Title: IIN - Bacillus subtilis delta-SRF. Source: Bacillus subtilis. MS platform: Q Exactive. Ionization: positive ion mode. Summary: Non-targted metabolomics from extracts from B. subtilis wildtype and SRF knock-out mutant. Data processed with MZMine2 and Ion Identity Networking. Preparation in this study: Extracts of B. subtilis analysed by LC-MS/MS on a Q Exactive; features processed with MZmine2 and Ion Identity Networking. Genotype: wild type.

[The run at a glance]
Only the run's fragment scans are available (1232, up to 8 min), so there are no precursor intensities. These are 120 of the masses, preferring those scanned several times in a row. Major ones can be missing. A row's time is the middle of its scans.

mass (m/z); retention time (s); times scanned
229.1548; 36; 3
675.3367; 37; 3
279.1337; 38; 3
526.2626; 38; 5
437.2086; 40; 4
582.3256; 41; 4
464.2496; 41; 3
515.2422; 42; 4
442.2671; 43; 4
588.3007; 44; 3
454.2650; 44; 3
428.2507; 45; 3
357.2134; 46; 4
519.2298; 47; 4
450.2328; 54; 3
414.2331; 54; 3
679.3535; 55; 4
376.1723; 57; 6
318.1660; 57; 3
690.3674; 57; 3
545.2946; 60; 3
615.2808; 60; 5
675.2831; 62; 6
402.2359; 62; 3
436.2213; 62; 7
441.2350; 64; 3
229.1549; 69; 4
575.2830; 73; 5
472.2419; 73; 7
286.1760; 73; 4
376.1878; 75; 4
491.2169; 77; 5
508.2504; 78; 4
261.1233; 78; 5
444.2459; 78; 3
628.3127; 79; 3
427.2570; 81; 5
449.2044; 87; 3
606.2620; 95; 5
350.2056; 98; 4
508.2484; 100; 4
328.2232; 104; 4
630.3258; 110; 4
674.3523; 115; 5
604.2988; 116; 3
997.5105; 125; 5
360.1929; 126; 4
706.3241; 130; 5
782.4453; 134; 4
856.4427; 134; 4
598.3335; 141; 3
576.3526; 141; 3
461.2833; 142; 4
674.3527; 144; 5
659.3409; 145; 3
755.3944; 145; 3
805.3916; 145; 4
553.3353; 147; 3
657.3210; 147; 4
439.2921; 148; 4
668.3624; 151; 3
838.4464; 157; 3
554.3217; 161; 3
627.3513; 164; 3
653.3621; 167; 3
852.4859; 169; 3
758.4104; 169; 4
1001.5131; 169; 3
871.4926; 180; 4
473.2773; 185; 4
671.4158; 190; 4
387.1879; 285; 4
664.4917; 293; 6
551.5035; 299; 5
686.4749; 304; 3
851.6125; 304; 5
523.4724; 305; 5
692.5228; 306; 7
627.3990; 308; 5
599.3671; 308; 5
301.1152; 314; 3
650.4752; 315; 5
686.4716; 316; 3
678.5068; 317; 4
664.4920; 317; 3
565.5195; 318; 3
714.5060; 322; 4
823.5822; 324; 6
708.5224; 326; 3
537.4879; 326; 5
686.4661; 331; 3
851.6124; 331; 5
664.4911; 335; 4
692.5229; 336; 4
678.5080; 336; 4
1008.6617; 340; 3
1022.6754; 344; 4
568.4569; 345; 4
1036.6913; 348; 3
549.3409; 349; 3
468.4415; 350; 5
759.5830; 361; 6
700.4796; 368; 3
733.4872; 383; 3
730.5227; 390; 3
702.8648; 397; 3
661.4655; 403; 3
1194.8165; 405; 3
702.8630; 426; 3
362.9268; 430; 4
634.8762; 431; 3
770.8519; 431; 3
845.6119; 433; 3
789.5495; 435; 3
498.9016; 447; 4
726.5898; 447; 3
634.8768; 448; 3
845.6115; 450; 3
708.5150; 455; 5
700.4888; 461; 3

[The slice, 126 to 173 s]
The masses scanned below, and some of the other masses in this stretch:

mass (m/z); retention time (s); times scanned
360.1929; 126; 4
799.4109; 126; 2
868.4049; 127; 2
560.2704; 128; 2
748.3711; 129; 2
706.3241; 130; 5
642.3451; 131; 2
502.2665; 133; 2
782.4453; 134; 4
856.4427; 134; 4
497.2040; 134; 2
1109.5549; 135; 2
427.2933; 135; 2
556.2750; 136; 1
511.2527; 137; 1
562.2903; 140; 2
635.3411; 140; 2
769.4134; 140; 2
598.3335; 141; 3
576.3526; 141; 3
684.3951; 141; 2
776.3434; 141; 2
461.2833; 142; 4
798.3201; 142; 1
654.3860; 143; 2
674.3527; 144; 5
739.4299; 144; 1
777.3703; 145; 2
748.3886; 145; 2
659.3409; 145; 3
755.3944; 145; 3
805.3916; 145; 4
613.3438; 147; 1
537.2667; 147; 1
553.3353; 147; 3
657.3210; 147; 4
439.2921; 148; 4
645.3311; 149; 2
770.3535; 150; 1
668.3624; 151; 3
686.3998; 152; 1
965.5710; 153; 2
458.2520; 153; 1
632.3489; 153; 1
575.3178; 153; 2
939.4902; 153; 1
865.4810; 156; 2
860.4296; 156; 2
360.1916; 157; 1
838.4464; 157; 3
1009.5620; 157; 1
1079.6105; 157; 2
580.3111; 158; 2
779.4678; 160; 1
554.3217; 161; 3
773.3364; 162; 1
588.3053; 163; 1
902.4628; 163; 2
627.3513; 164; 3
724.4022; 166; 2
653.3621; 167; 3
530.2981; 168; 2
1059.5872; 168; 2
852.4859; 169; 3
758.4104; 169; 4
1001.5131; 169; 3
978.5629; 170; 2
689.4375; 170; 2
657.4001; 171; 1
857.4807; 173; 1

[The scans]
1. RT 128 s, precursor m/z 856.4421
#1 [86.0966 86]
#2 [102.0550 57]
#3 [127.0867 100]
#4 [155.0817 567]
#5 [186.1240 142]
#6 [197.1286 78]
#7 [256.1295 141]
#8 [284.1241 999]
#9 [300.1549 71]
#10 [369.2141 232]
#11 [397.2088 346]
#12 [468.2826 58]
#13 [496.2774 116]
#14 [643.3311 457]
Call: C37H62N9O14+; most likely C37H61N9O14 as [M+H]+. No structure assigned. Class: Carboxylic acids and derivatives.
Peaks: 300.1549: C13H22N3O5+; 284.1241: C12H18N3O5+; 197.1286: C10H17N2O2+; 186.1240: C8H16N3O2+; 155.0817: C7H11N2O2+; 127.0867: C6H11N2O+; 102.0550: C4H8NO2+; 86.0966: C5H12N+

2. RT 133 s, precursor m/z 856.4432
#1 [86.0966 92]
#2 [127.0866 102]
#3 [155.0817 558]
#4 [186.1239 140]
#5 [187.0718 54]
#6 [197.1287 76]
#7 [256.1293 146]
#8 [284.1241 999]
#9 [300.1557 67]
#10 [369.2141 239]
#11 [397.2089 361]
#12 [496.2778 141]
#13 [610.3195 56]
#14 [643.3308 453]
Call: C37H62N9O14+; most likely C37H61N9O14 as [M+H]+. No structure assigned. Class: Carboxylic acids and derivatives.
Peaks: 284.1241: C12H18N3O5+; 256.1293: C11H18N3O4+; 197.1287: C10H17N2O2+; 187.0718: C7H11N2O4+; 186.1239: C8H16N3O2+; 155.0817: C7H11N2O2+; 127.0866: C6H11N2O+; 86.0966: C5H12N+

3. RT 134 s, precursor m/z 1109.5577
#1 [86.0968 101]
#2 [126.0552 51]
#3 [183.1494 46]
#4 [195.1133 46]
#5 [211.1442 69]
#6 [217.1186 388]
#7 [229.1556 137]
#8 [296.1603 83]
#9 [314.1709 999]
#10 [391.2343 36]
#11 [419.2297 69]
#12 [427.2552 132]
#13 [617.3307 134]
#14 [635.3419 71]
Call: By mass alone: 126.0552 C6H8NO2+, 86.0968 C5H12N+. No formula scored well. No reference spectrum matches.

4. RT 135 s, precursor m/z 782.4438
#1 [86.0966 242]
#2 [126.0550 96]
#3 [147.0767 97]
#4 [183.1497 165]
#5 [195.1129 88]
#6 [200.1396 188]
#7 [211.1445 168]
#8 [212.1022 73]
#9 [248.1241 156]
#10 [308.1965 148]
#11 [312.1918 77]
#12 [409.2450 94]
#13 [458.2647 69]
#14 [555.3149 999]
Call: C35H60N9O11+; most likely C35H59N9O11 as [M+H]+. No structure assigned. A better scan would help confirm this.
Peaks: 308.1965: C16H26N3O3+; 248.1241: C9H18N3O5+; 211.1445: C11H19N2O2+; 200.1396: C9H18N3O2+; 195.1129: C10H15N2O2+; 183.1497: C10H19N2O+; 147.0767: C5H11N2O3+; 126.0550: C6H8NO2+; 86.0966: C5H12N+
Possible structures for C35H59N9O11 [M+H]+ (probability): CCC(C)C(NC(=O)C(N)CC(N)=O)C(=O)N1CCCC1C(=O)N1CCCC1C(=O)NC(CC(C)C)C(=O)NC(C(=O)NC(CCC(N)=O)C(=O)O)C(C)O: 0.31; something else: 0.69

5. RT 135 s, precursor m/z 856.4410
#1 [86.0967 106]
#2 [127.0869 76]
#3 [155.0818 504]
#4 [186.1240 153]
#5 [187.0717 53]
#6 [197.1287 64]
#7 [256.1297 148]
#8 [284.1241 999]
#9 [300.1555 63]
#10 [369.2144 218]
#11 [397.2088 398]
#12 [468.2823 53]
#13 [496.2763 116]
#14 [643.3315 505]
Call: C37H62N9O14+; most likely C37H61N9O14 as [M+H]+. No structure assigned. Class: Carboxylic acids and derivatives. A better scan would help confirm this.
Peaks: 284.1241: C12H18N3O5+; 197.1287: C10H17N2O2+; 187.0717: C7H11N2O4+; 186.1240: C8H16N3O2+; 155.0818: C7H11N2O2+; 127.0869: C6H11N2O+; 86.0967: C5H12N+

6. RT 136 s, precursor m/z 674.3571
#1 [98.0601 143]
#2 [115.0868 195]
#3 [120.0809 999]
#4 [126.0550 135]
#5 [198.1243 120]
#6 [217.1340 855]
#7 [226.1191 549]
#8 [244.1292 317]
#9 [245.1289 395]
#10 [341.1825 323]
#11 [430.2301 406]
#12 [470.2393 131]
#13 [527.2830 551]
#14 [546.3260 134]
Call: By mass alone: 120.0809 C8H10N+, 115.0868 C5H11N2O+. Possible markers: 120.0809 (phenylalanine immonium). Tentative formulas, best first: C25H52N7O14+ 0.18. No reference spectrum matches.

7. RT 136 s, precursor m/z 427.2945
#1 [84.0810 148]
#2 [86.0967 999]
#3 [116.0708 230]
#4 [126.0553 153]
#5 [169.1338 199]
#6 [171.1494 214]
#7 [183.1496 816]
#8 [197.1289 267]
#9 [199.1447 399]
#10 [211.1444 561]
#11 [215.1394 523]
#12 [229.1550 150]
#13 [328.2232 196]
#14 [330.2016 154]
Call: C21H39N4O5+; most likely C21H38N4O5 as [M+H]+. No structure assigned. Class: Polypeptides. A better scan would help confirm this.
Peaks: 330.2016: C15H28N3O5+ loss of C6H11N; 328.2232: C16H30N3O4+ loss of C5H9NO; 229.1550: C11H21N2O3+; 215.1394: C10H19N2O3+; 211.1444: C11H19N2O2+; 199.1447: C10H19N2O2+; 197.1289: C10H17N2O2+; 183.1496: C10H19N2O+; 171.1494: C9H19N2O+; 169.1338: C9H17N2O+; 126.0553: C6H8NO2+; 116.0708: C5H10NO2+; 86.0967: C5H12N+; 84.0810: C5H10N+
Possible structures for C21H38N4O5 [M+H]+ (probability): CC(C)CC(NC(=O)C(N)C(C)C)C(=O)N1CCCC1C(=O)NC(C(=O)O)C(C)C: 0.26; CCC(C)C(NC(=O)C(N)C(C)C)C(=O)N1CCCC1C(=O)NC(C(=O)O)C(C)C (in silico): 0.05; CC(C)CC(N)C(=O)NC(C(=O)N1CCCC1C(=O)NC(C(=O)O)C(C)C)C(C)C (in silico): 0.03; something else: 0.66

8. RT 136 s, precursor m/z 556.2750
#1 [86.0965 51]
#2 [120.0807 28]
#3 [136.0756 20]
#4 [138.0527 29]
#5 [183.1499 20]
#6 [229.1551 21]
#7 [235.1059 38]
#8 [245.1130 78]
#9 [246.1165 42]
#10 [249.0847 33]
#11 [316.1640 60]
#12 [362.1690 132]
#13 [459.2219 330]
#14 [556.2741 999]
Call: Tentative composition C26H39N5NaO7+.
Peaks: 556.2741: precursor; 316.1640: C15H23N3NaO3+; 246.1165: C6H17N5NaO4+; 245.1130: C10H17N2O5+; 235.1059: C10H16N2NaO3+; 229.1551: C11H21N2O3+; 183.1499: C10H19N2O+; 138.0527: C5H9NNaO2+; 136.0756: C8H10NO+; 120.0807: C8H10N+; 86.0965: C5H12N+

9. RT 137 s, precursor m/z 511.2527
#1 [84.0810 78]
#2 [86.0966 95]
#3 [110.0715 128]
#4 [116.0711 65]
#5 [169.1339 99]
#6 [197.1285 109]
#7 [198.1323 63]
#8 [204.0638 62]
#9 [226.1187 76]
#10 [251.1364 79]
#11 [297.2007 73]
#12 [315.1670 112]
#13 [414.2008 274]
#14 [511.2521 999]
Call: Tentatively CC(C)CC(N)C(=O)N1CCCC1C(=O)NC(Cc1ccc(O)cc1)C(=O)N1CCCC1C(=O)O or a related isomer (C25H36N4O6, [M+Na]+). Class: Polypeptides. This ion alone may not settle the call.
Peaks: 511.2521: precursor; 226.1187: C10H16N3O3+; 204.0638: C9H11NNaO3+; 197.1285: C10H17N2O2+; 169.1339: C9H17N2O+; 116.0711: C5H10NO2+; 110.0715: C5H8N3+; 86.0966: C5H12N+; 84.0810: C5H10N+

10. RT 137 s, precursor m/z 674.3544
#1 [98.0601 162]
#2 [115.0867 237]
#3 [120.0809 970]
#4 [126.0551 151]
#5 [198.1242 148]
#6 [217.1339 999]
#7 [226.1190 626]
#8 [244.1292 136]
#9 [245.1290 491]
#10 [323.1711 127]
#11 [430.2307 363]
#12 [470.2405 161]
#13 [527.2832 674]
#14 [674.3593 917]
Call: By mass alone: 120.0809 C8H10N+, 115.0867 C5H11N2O+. Possible markers: 120.0809 (phenylalanine immonium). No formula scored well. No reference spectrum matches.

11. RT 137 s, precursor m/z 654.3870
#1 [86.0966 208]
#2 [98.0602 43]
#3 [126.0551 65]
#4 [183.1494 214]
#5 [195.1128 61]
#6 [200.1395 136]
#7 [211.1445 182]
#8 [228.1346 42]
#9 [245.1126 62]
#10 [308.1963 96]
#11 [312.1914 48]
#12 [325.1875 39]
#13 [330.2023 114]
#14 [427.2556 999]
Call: Tentatively CCC(C)C(NC(=O)C(N)CC(N)=O)C(=O)N1CCCC1C(=O)N1CCCC1C(=O)NC(CC(C)C)C(=O)NC(C(=O)O)C(C)O or a related isomer (C30H51N7O9, [M+H]+). Class: Polypeptides.
Peaks: 427.2556: C20H35N4O6+; 312.1914: C15H26N3O4+; 308.1963: C16H26N3O3+; 245.1126: C10H17N2O5+; 228.1346: C10H18N3O3+; 211.1445: C11H19N2O2+; 200.1395: C9H18N3O2+; 195.1128: C10H15N2O2+; 183.1494: C10H19N2O+; 126.0551: C6H8NO2+; 98.0602: C5H8NO+; 86.0966: C5H12N+

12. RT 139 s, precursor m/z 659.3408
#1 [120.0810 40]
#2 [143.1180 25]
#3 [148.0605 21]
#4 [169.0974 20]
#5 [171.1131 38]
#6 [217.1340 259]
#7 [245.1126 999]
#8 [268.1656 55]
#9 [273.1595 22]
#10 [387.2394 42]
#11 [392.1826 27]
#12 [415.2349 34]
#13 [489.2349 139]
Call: [M+H]+ of C32H46N6O9; probably CC(NC(=O)C(N)C(C)C)C(=O)N1CCCC1C(=O)NC(Cc1ccccc1)C(=O)N1CCCC1C(=O)NC(CCC(=O)O)C(=O)O or a near isomer. Class: Carboxylic acids and derivatives.
Peaks: 489.2349: C24H33N4O7+; 268.1656: C13H22N3O3+; 245.1126: C10H17N2O5+; 217.1340: C13H17N2O+; 120.0810: C8H10N+

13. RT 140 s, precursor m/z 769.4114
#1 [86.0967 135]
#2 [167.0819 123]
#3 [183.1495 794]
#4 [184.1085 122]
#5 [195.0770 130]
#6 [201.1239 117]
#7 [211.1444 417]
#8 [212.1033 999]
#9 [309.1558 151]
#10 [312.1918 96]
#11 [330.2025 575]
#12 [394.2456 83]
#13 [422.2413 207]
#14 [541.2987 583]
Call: By mass alone: 167.0819 C8H11N2O2+, 86.0967 C5H12N+. No formula scored well. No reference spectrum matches.

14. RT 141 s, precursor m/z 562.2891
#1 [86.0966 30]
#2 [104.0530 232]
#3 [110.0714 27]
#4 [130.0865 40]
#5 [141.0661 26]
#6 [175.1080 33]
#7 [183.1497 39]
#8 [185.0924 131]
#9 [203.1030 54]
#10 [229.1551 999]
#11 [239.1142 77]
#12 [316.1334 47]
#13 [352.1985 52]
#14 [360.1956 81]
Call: Tentative composition C24H44N5O8S+.
Peaks: 360.1956: C16H30N3O4S+; 316.1334: C13H22N3O4S+; 229.1551: C11H21N2O3+; 203.1030: C8H15N2O4+; 185.0924: C8H13N2O3+; 130.0865: C6H12NO2+; 104.0530: C4H10NS+

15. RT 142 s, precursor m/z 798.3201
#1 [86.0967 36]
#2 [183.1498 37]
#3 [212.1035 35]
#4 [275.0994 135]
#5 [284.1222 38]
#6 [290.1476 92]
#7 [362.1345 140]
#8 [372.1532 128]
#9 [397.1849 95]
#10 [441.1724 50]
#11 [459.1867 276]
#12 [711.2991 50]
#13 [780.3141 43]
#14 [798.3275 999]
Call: By mass alone: 86.0967 C5H12N+. No formula scored well. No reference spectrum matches.

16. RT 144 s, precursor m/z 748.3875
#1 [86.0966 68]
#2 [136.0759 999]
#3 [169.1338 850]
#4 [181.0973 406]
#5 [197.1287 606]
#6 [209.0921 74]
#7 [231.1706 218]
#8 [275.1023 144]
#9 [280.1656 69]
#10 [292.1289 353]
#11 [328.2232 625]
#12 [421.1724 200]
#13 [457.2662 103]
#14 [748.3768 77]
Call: Tentatively CC(C)CC(NC(=O)C(NC(=O)C1CCCN1C(=O)C(CCC(=O)O)NC(=O)C(CCC(N)=O)NC(=O)C(N)Cc1ccc(O)cc1)C(C)C)C(=O)O or a related isomer (C35H53N7O11, [M+H]+). Class: Carboxylic acids and derivatives.
Peaks: 292.1289: C14H18N3O4+; 280.1656: C14H22N3O3+; 275.1023: C14H15N2O4+; 231.1706: C11H23N2O3+; 209.0921: C10H13N2O3+; 197.1287: C10H17N2O2+; 181.0973: C9H13N2O2+; 169.1338: C9H17N2O+; 136.0759: C8H10NO+; 86.0966: C5H12N+
Possible structures for C35H53N7O11 [M+H]+ (probability): CC(C)CC(NC(=O)C(NC(=O)C1CCCN1C(=O)C(CCC(=O)O)NC(=O)C(CCC(N)=O)NC(=O)C(N)Cc1ccc(O)cc1)C(C)C)C(=O)O: 0.37; something else: 0.63

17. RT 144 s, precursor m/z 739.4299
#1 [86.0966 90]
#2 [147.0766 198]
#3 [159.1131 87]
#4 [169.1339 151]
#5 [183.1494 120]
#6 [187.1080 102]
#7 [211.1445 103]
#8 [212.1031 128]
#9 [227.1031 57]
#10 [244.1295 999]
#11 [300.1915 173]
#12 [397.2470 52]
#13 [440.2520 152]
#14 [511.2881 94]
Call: By mass alone: 169.1339 C9H17N2O+, 159.1131 C7H15N2O2+, 147.0766 C5H11N2O3+, 86.0966 C5H12N+. No formula scored well. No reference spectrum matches.

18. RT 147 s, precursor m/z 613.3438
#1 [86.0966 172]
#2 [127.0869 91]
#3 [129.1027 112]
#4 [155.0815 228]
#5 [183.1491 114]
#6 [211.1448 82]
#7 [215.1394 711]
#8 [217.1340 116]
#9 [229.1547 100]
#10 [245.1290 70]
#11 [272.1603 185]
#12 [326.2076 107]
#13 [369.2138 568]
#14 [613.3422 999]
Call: By mass alone: 129.1027 C6H13N2O+, 127.0869 C6H11N2O+, 86.0966 C5H12N+. Possible markers: 86.0966 (leucine or isoleucine immonium). No formula scored well. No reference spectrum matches.

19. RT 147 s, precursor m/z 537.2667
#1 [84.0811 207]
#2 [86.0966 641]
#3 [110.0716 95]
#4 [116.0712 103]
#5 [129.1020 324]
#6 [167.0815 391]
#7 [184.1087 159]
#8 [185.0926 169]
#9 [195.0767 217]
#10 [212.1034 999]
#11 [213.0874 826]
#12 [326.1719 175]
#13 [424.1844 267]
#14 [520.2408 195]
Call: Neutral losses: NH3 to 520.2408. By mass alone: 116.0712 C5H10NO2+, 86.0966 C5H12N+, 84.0811 C5H10N+. Possible markers: 86.0966 (leucine or isoleucine immonium), 84.0811 (lysine or pipecolate immonium). No formula scored well. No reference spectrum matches.

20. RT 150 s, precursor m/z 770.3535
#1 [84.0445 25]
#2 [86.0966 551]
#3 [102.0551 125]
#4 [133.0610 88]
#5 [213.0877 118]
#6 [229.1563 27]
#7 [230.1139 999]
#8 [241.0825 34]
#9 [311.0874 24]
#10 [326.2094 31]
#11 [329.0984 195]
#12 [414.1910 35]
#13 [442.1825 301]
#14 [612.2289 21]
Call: C33H52N7O14+; most likely C33H51N7O14 as [M+H]+. No structure assigned. Class: Carboxylic acids and derivatives.
Peaks: 133.0610: C4H9N2O3+; 102.0551: C4H8NO2+; 86.0966: C5H12N+

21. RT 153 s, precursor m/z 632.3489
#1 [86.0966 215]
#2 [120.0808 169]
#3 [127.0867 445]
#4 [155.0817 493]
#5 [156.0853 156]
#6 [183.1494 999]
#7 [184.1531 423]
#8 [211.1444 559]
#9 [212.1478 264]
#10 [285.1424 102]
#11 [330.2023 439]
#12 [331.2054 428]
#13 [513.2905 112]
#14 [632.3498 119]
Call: C31H47N6O8+; most likely C31H46N6O8 as [M+H]+. No structure assigned. What was isolated is the M+1 isotope of that ion.

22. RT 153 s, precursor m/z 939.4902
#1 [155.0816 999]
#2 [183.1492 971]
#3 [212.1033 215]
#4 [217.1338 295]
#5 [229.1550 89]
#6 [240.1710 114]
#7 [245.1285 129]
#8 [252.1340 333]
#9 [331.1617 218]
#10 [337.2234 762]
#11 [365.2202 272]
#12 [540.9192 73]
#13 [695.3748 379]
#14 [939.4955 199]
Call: C45H67N10O12+; most likely C45H66N10O12 as [M+H]+. No structure assigned.
Peaks: 939.4955: precursor; 252.1340: C12H18N3O3+; 245.1285: C14H17N2O2+; 240.1710: C12H22N3O2+; 229.1550: C11H21N2O3+; 217.1338: C13H17N2O+; 212.1033: C9H14N3O3+; 183.1492: C10H19N2O+; 155.0816: C7H11N2O2+

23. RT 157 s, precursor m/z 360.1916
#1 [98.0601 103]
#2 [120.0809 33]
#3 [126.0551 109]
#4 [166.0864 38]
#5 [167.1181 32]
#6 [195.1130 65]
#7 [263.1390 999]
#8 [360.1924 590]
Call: Tentatively Pro-Pro-Phe, O=C(O)C(Cc1ccccc1)NC(=O)C1CCCN1C(=O)C1CCCN1 or a related isomer (C19H25N3O4, [M+H]+). Class: Polypeptides.
Peaks: 360.1924: precursor; 263.1390: C14H19N2O3+ loss of C5H7NO; 195.1130: C10H15N2O2+; 126.0551: C6H8NO2+; 98.0601: C5H8NO+

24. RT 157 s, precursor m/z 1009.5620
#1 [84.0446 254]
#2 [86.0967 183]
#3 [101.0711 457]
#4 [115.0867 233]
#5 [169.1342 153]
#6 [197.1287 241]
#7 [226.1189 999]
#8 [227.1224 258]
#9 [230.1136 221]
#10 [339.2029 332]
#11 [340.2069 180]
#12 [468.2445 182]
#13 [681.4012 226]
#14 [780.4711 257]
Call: By mass alone: 169.1342 C9H17N2O+, 115.0867 C5H11N2O+, 101.0711 C4H9N2O+, 86.0967 C5H12N+, 84.0446 C4H6NO+. Possible markers: 86.0967 (leucine or isoleucine immonium), 84.0446 (glutamate or glutamine fragment). No formula scored well. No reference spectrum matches.

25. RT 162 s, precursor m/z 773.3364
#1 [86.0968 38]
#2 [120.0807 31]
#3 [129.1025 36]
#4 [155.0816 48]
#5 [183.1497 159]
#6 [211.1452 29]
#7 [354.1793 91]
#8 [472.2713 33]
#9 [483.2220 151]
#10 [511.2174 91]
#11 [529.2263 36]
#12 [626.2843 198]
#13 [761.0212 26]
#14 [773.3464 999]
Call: By mass alone: 129.1025 C6H13N2O+, 120.0807 C8H10N+, 86.0968 C5H12N+. Possible markers: 120.0807 (phenylalanine immonium), 86.0968 (leucine or isoleucine immonium). No formula scored well. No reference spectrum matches.

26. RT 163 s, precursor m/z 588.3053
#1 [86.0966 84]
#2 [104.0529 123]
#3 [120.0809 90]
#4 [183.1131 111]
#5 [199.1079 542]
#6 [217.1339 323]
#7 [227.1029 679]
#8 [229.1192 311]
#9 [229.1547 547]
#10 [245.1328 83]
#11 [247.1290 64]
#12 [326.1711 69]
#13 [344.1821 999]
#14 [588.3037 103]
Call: C29H42N5O8+; most likely C29H41N5O8 as [M+H]+. No structure assigned.
Peaks: 588.3037: precursor; 344.1821: C15H26N3O6+; 326.1711: C15H24N3O5+; 247.1290: C10H19N2O5+; 245.1328: C19H17+; 229.1547: C11H21N2O3+; 229.1192: C10H17N2O4+; 227.1029: C10H15N2O4+; 217.1339: C13H17N2O+; 199.1079: C9H15N2O3+; 183.1131: C9H15N2O2+; 120.0809: C8H10N+; 86.0966: C5H12N+
Possible structures for C29H41N5O8 [M+H]+ (probability): CC(C)C(NC(=O)C(CCC(=O)O)NC(=O)C1CCCN1C(=O)C(Cc1ccccc1)NC(=O)C1CCCN1)C(=O)O (in silico): 0.22; something else: 0.78

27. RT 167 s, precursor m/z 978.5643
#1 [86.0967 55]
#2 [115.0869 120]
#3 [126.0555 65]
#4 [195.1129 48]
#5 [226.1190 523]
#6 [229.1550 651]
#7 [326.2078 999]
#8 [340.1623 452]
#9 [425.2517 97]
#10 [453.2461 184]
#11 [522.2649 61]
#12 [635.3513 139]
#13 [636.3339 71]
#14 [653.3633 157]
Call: C45H76N11O13+; most likely C45H75N11O13 as [M+H]+. No structure assigned.
Peaks: 229.1550: C11H21N2O3+; 226.1190: C10H16N3O3+; 195.1129: C10H15N2O2+; 126.0555: C6H8NO2+; 115.0869: C5H11N2O+; 86.0967: C5H12N+

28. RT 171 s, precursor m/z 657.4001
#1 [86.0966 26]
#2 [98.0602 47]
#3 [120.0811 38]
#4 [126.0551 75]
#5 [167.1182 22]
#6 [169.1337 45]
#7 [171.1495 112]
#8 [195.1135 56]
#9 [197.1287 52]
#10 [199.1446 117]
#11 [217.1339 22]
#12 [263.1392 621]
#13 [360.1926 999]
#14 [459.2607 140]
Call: [M+H]+ of C34H52N6O7; probably CC(C)C(N)C(=O)NC(C(=O)NC(C(=O)N1CCCC1C(=O)N1CCCC1C(=O)NC(Cc1ccccc1)C(=O)O)C(C)C)C(C)C or a near isomer.
Peaks: 459.2607: C24H35N4O5+; 360.1926: C19H26N3O4+; 263.1392: C14H19N2O3+; 199.1446: C10H19N2O2+; 197.1287: C10H17N2O2+; 195.1135: C10H15N2O2+; 171.1495: C9H19N2O+; 169.1337: C9H17N2O+; 126.0551: C6H8NO2+; 98.0602: C5H8NO+

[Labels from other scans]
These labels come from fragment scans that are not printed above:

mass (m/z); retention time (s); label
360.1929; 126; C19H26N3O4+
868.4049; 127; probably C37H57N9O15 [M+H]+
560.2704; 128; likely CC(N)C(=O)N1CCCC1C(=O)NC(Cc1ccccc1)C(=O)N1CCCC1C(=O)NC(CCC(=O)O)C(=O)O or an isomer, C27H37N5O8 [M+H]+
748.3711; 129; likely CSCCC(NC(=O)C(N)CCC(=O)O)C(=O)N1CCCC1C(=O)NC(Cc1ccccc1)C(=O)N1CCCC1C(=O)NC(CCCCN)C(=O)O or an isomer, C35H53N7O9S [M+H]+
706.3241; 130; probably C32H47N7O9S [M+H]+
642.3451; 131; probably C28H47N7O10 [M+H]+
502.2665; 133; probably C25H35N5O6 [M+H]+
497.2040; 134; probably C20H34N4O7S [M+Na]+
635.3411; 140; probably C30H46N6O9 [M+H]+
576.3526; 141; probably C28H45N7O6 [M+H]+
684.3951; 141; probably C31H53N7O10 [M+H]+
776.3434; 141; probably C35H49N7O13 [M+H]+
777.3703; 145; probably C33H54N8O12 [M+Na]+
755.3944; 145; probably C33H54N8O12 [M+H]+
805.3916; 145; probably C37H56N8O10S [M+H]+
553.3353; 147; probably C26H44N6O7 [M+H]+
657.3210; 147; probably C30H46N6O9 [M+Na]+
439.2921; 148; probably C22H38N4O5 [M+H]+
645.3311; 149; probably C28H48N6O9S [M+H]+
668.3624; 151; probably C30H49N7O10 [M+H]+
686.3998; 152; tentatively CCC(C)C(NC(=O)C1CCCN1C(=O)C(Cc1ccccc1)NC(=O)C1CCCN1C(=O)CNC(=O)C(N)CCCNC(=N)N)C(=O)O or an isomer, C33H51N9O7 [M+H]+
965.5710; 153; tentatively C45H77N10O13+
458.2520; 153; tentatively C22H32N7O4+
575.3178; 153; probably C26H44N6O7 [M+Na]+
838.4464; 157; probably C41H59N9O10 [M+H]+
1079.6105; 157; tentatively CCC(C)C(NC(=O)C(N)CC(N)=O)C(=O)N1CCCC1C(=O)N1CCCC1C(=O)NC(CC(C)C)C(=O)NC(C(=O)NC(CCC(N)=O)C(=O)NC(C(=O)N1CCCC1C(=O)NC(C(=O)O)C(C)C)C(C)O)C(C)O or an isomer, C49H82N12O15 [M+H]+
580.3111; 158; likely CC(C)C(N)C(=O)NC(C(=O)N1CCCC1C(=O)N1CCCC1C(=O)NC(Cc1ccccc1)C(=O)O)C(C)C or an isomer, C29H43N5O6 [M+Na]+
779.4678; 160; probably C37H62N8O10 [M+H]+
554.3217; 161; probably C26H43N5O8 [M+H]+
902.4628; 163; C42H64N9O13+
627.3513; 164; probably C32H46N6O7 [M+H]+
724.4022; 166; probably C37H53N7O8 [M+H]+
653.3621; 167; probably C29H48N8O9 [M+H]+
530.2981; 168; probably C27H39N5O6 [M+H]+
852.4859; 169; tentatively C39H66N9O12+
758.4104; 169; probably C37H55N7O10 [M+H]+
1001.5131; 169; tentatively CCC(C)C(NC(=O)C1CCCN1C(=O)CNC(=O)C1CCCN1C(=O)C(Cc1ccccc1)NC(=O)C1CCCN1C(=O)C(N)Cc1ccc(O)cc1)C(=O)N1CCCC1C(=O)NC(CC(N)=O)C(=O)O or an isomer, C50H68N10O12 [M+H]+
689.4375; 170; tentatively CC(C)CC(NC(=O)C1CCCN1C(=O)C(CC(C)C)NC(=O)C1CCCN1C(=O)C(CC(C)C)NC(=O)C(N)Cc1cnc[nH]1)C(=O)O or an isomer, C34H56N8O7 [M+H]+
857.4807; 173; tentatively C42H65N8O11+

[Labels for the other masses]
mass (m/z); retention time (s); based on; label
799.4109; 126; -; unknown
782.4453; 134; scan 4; probably C35H59N9O11 [M+H]+
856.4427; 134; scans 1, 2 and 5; probably C37H61N9O14 [M+H]+
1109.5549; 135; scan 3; unknown
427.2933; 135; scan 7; probably C21H38N4O5 [M+H]+
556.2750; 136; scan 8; tentatively C26H39N5NaO7+
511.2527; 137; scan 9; tentatively CC(C)CC(N)C(=O)N1CCCC1C(=O)NC(Cc1ccc(O)cc1)C(=O)N1CCCC1C(=O)O or an isomer, C25H36N4O6 [M+Na]+
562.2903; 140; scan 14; tentatively C24H44N5O8S+
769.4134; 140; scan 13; unknown
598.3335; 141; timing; probably [M+Na]+ of the molecule that gives 576.3526 (C28H45N7O6)
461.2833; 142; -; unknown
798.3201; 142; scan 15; unknown
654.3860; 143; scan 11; tentatively CCC(C)C(NC(=O)C(N)CC(N)=O)C(=O)N1CCCC1C(=O)N1CCCC1C(=O)NC(CC(C)C)C(=O)NC(C(=O)O)C(C)O or an isomer, C30H51N7O9 [M+H]+
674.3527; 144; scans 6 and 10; unknown
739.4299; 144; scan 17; unknown
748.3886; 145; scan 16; tentatively CC(C)CC(NC(=O)C(NC(=O)C1CCCN1C(=O)C(CCC(=O)O)NC(=O)C(CCC(N)=O)NC(=O)C(N)Cc1ccc(O)cc1)C(C)C)C(=O)O or an isomer, C35H53N7O11 [M+H]+
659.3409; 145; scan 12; likely CC(NC(=O)C(N)C(C)C)C(=O)N1CCCC1C(=O)NC(Cc1ccccc1)C(=O)N1CCCC1C(=O)NC(CCC(=O)O)C(=O)O or an isomer, C32H46N6O9 [M+H]+
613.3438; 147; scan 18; unknown
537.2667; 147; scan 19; unknown
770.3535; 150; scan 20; probably C33H51N7O14 [M+H]+
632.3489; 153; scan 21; perhaps an isotope peak of C31H47N6O8+
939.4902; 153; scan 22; probably C45H66N10O12 [M+H]+
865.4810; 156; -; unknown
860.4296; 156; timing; probably [M+Na]+ of the molecule that gives 838.4464 (C41H59N9O10)
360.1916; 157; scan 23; tentatively Pro-Pro-Phe or an isomer, C19H25N3O4 [M+H]+
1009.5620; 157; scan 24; unknown
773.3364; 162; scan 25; unknown
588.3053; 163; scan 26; probably C29H41N5O8 [M+H]+
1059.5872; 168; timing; probably [2M+H]+ of the molecule that gives 530.2981 (C27H39N5O6)
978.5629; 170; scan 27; probably C45H75N11O13 [M+H]+
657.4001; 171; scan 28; likely CC(C)C(N)C(=O)NC(C(=O)NC(C(=O)N1CCCC1C(=O)N1CCCC1C(=O)NC(Cc1ccccc1)C(=O)O)C(C)C)C(C)C or an isomer, C34H52N6O7 [M+H]+

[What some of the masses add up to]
- At 141 s, 2 masses probably come from one molecule, C28H45N7O6: 576.3526 [M+H]+ and 598.3335 [M+Na]+.
- At 157 s, 2 masses probably come from one molecule, C41H59N9O10: 838.4464 [M+H]+ and 860.4296 [M+Na]+.
- At 168 s, 2 masses probably come from one molecule, C27H39N5O6: 530.2981 [M+H]+ and 1059.5872 [2M+H]+.